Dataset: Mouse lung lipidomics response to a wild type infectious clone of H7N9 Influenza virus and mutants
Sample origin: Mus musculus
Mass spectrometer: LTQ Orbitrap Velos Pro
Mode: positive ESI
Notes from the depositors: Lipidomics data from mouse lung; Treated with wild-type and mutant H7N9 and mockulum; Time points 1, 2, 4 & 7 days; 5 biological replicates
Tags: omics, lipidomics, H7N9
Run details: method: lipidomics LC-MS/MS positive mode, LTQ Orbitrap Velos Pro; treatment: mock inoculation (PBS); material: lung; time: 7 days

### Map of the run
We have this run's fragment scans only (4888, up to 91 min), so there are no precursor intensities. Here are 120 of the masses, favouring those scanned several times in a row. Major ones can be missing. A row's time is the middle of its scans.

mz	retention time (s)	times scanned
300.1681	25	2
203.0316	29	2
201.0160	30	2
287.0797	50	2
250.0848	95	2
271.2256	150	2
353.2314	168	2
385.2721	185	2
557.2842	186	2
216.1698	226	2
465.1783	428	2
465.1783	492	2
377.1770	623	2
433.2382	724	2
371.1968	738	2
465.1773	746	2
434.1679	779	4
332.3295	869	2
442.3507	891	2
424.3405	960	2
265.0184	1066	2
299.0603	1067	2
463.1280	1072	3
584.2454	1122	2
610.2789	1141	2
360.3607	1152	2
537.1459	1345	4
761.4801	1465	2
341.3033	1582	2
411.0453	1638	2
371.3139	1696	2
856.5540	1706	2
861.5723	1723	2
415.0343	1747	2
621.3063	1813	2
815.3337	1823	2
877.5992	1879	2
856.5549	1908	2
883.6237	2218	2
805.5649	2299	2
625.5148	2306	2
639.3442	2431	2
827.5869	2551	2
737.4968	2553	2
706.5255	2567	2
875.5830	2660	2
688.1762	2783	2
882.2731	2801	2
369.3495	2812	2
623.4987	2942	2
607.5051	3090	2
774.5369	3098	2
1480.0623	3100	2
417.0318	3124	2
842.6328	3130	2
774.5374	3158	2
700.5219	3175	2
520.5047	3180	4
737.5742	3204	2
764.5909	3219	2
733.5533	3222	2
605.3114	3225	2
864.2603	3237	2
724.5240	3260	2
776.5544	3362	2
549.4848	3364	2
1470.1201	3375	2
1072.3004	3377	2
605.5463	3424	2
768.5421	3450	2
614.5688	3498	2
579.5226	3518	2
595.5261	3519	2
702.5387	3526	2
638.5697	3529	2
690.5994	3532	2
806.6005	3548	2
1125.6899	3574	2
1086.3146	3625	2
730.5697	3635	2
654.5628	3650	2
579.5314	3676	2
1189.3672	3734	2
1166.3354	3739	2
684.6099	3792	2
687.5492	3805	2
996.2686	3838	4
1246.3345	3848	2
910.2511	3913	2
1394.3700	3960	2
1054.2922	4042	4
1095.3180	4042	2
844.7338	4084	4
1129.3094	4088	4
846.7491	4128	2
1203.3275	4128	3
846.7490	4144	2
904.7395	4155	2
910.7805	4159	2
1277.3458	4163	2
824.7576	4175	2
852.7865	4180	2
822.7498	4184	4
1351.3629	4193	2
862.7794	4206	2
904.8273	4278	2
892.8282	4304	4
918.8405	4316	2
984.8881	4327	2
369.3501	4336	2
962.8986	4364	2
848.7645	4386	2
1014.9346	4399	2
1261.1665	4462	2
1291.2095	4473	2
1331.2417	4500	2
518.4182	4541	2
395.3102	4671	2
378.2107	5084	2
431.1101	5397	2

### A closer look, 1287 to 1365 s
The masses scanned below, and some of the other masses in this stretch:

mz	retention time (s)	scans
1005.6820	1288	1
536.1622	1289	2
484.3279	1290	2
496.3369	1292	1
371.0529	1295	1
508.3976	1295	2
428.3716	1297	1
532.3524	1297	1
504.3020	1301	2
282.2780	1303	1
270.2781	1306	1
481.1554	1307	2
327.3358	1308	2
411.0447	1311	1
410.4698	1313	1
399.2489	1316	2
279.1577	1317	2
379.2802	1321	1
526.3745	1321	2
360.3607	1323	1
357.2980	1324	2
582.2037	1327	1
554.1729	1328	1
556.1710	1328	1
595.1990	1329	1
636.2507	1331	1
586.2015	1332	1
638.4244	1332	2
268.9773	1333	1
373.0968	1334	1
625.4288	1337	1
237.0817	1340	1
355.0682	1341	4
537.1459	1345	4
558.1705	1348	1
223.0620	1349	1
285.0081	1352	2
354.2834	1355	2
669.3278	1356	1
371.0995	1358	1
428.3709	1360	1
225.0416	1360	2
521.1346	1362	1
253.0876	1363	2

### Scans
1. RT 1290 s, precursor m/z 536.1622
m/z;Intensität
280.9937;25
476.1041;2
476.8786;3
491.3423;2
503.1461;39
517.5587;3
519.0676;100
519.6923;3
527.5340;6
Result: Reads as siloxane background ion. This scan alone may not settle the call.

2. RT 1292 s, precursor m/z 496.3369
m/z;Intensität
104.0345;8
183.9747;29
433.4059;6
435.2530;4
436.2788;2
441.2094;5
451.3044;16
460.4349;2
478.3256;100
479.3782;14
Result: Best ion formula, uncertain: C24H51NO7P+. This scan alone may not settle the call.
Peak formulas, by exact mass:
  478.3256 C24H49NO6P+ (H2O lost)
  104.0345 C3H6NO3+

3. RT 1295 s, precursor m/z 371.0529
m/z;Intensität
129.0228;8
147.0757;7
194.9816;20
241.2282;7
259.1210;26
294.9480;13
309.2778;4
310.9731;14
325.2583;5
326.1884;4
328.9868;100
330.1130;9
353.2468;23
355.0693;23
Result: Reads as metal adduct ion. This scan alone may not settle the call.

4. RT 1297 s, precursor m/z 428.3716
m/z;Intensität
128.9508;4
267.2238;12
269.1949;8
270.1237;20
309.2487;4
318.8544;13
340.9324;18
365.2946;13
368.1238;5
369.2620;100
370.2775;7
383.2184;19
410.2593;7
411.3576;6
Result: Best ion formula, uncertain: C25H50NO4+. This scan alone may not settle the call. Some main peaks are unassigned, so the spectrum may be mixed.

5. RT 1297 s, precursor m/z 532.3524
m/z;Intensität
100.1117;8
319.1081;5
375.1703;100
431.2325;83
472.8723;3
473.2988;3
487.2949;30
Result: Precursor loses C2H7N to 487.2949. Small ions: 100.1117 C6H14N+. Formula candidates: C31H51NO4P+, score 0.23.

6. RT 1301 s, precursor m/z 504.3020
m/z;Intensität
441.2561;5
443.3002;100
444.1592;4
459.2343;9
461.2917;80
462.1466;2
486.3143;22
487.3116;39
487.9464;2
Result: The ion is C23H48NNaO7P+. This scan alone may not settle the call.

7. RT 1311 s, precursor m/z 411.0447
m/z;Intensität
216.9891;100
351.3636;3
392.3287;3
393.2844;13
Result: Formula candidates: C22H12NaO7+, score 0.20.

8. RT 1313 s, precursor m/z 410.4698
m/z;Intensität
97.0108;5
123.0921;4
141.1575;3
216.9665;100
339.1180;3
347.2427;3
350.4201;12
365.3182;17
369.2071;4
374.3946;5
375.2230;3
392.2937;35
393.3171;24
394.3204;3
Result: Best ion formula, uncertain: C28H60N+. Some main peaks are unassigned, so the spectrum may be mixed.

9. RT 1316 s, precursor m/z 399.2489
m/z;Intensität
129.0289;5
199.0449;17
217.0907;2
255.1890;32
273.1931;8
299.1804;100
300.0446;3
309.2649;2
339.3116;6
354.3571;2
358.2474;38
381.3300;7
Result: Best ion formula, uncertain: C18H40O7P+. This scan alone may not settle the call. Some main peaks are unassigned, so the spectrum may be mixed.

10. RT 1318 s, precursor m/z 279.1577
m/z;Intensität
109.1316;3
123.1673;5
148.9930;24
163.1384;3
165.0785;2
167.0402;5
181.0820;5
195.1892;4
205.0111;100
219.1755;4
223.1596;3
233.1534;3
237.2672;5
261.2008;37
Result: The ion is C16H23O4+. This scan alone may not settle the call. Some main peaks are unassigned, so the spectrum may be mixed.

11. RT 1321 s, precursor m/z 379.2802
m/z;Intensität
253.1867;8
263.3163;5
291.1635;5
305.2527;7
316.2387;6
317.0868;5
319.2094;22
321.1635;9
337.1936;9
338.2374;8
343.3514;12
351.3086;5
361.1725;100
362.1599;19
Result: The ion is C21H40NaO4+. Another ion of the same compound would help confirm this. Some main peaks are unassigned, so the spectrum may be mixed.

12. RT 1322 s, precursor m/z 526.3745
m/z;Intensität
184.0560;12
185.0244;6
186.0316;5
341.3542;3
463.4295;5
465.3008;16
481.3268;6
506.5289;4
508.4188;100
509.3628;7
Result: The ion is C26H55NO7P+. The selected precursor is its M+2 isotope peak.

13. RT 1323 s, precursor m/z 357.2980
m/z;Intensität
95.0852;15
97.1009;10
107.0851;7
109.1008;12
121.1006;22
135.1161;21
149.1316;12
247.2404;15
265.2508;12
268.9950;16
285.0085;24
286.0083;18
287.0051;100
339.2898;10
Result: The ion is C21H41O4+. Some main peaks are unassigned, so the spectrum may be mixed.

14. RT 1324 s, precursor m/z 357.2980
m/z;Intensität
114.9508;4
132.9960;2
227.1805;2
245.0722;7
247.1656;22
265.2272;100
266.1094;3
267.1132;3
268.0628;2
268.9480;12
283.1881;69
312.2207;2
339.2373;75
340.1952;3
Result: The ion is C21H41O4+. This scan alone may not settle the call. Some main peaks are unassigned, so the spectrum may be mixed.

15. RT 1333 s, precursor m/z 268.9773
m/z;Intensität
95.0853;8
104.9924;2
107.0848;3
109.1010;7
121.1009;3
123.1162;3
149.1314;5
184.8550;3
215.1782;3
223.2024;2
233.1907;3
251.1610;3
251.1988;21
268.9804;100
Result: Unknown.

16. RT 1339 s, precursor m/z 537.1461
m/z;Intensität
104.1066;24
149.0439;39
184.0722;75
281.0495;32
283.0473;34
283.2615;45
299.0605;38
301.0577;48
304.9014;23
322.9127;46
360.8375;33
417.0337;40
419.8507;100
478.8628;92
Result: Small ions: 149.0439 C5H9O5+, 104.1066 C5H14NO+. Often a marker: 104.1066 (choline); isomers are possible.

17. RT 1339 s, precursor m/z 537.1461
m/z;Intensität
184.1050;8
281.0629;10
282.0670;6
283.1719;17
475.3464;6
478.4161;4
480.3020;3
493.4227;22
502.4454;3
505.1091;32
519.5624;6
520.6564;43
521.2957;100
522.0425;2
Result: Reads as siloxane background ion. This scan alone may not settle the call.

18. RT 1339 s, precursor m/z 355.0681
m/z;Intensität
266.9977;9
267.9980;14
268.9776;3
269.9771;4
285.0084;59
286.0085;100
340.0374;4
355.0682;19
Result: Reads as siloxane background ion. This scan alone may not settle the call.

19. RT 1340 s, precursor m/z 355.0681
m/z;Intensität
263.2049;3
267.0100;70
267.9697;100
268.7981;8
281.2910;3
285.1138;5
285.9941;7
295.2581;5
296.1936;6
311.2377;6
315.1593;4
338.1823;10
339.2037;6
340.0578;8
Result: Reads as siloxane background ion. This scan alone may not settle the call.

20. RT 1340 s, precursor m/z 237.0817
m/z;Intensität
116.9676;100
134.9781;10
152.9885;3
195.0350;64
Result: Reads as inorganic or metal-containing ion.

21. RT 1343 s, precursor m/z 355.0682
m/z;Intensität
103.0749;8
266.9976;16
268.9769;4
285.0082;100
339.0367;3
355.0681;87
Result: Reads as siloxane background ion.

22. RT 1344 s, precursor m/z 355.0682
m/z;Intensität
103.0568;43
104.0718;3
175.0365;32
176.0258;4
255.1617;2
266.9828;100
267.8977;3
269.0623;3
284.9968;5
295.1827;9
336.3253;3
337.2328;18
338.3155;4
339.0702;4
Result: Reads as siloxane background ion. This scan alone may not settle the call.

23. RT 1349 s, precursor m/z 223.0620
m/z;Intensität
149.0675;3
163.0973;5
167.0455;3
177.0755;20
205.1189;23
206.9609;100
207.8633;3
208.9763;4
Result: Reads as siloxane background ion. This scan alone may not settle the call.

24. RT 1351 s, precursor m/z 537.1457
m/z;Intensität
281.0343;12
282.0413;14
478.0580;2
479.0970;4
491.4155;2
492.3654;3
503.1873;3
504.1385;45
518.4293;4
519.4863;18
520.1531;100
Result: Reads as siloxane background ion. This scan alone may not settle the call.

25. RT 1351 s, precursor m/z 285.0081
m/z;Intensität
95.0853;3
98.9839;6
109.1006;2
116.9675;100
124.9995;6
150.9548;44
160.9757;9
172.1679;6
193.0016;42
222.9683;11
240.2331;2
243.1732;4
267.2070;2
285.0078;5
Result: Reads as inorganic or metal-containing ion.

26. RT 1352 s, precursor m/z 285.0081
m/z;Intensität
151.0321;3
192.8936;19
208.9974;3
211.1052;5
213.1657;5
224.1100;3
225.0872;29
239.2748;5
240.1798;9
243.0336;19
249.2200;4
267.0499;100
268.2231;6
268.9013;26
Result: Reads as inorganic or metal-containing ion. This scan alone may not settle the call.

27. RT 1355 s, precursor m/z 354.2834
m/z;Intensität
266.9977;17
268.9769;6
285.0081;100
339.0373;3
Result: Reads as siloxane background ion.

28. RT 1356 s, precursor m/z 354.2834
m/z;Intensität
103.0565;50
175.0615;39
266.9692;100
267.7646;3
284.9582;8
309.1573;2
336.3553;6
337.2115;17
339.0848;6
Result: Reads as siloxane background ion. This scan alone may not settle the call.

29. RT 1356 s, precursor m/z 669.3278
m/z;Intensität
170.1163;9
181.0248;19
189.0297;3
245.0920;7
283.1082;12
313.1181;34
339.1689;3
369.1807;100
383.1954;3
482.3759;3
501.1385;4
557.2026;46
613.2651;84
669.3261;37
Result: Precursor loses C4H8 to 613.2651. Formula candidates: C41H46N2NaO5+, score 0.17.

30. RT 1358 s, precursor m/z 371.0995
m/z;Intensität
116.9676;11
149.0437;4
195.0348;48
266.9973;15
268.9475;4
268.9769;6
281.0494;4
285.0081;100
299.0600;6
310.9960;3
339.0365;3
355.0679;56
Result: Reads as siloxane background ion.

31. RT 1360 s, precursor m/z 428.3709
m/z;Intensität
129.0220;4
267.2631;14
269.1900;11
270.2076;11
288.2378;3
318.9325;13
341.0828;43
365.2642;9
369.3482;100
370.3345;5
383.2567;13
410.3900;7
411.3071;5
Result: Best ion formula, uncertain: C25H50NO4+. Some main peaks are unassigned, so the spectrum may be mixed.

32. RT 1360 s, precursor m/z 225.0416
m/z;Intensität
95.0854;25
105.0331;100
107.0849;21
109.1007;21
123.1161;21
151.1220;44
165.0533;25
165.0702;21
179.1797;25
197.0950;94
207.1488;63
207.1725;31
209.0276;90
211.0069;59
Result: Unknown.

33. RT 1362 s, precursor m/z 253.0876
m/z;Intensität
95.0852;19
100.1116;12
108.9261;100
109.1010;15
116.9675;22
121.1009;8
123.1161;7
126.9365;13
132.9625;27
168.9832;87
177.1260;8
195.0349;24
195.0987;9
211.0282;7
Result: Small ions: 123.1161 C9H15+, 121.1009 C9H13+, 109.1010 C8H13+, 95.0852 C7H11+.

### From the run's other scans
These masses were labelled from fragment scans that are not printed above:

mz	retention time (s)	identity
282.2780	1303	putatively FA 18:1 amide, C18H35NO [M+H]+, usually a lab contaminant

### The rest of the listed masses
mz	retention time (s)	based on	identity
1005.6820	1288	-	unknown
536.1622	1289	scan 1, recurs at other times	probably a siloxane background ion (perhaps background, or a peak's tail)
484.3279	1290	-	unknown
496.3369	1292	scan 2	tentatively C24H51NO7P+
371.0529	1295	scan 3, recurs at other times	probably a metal adduct ion (perhaps background, or a peak's tail)
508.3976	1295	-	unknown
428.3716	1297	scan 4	tentatively C25H50NO4+ (the spectrum may be mixed)
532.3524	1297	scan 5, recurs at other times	unknown (perhaps background, or a peak's tail)
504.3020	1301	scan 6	probably C23H48NNaO7P+
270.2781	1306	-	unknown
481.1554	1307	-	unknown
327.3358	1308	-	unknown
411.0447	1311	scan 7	unknown
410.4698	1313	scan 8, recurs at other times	tentatively C28H60N+ (the spectrum may be mixed) (perhaps background, or a peak's tail)
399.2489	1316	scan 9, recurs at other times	tentatively C18H40O7P+ (the spectrum may be mixed) (perhaps background, or a peak's tail)
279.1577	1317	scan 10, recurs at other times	probably C16H23O4+ (the spectrum may be mixed) (perhaps background, or a peak's tail)
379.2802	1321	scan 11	probably C21H40NaO4+ (the spectrum may be mixed)
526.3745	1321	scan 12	perhaps an isotope peak of C26H55NO7P+
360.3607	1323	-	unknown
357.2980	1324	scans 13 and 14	probably C21H41O4+ (the spectrum may be mixed)
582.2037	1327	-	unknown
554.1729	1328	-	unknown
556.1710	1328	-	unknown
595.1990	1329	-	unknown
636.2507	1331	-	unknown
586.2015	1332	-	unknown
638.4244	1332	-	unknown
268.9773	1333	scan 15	unknown
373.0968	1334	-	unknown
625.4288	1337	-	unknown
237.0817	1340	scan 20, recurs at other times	probably an inorganic or metal-containing ion (perhaps background, or a peak's tail)
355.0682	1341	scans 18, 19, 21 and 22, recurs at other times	probably a siloxane background ion (perhaps background, or a peak's tail)
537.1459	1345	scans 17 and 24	probably a siloxane background ion
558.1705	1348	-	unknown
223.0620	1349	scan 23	probably a siloxane background ion
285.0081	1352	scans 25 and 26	probably an inorganic or metal-containing ion
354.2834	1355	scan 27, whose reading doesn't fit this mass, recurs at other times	unknown (perhaps background, or a peak's tail)
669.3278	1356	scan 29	unknown
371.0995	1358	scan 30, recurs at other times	probably a siloxane background ion (perhaps background, or a peak's tail)
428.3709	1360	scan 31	tentatively C25H50NO4+ (the spectrum may be mixed)
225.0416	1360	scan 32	unknown
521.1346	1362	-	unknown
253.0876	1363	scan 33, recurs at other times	unknown (perhaps background, or a peak's tail)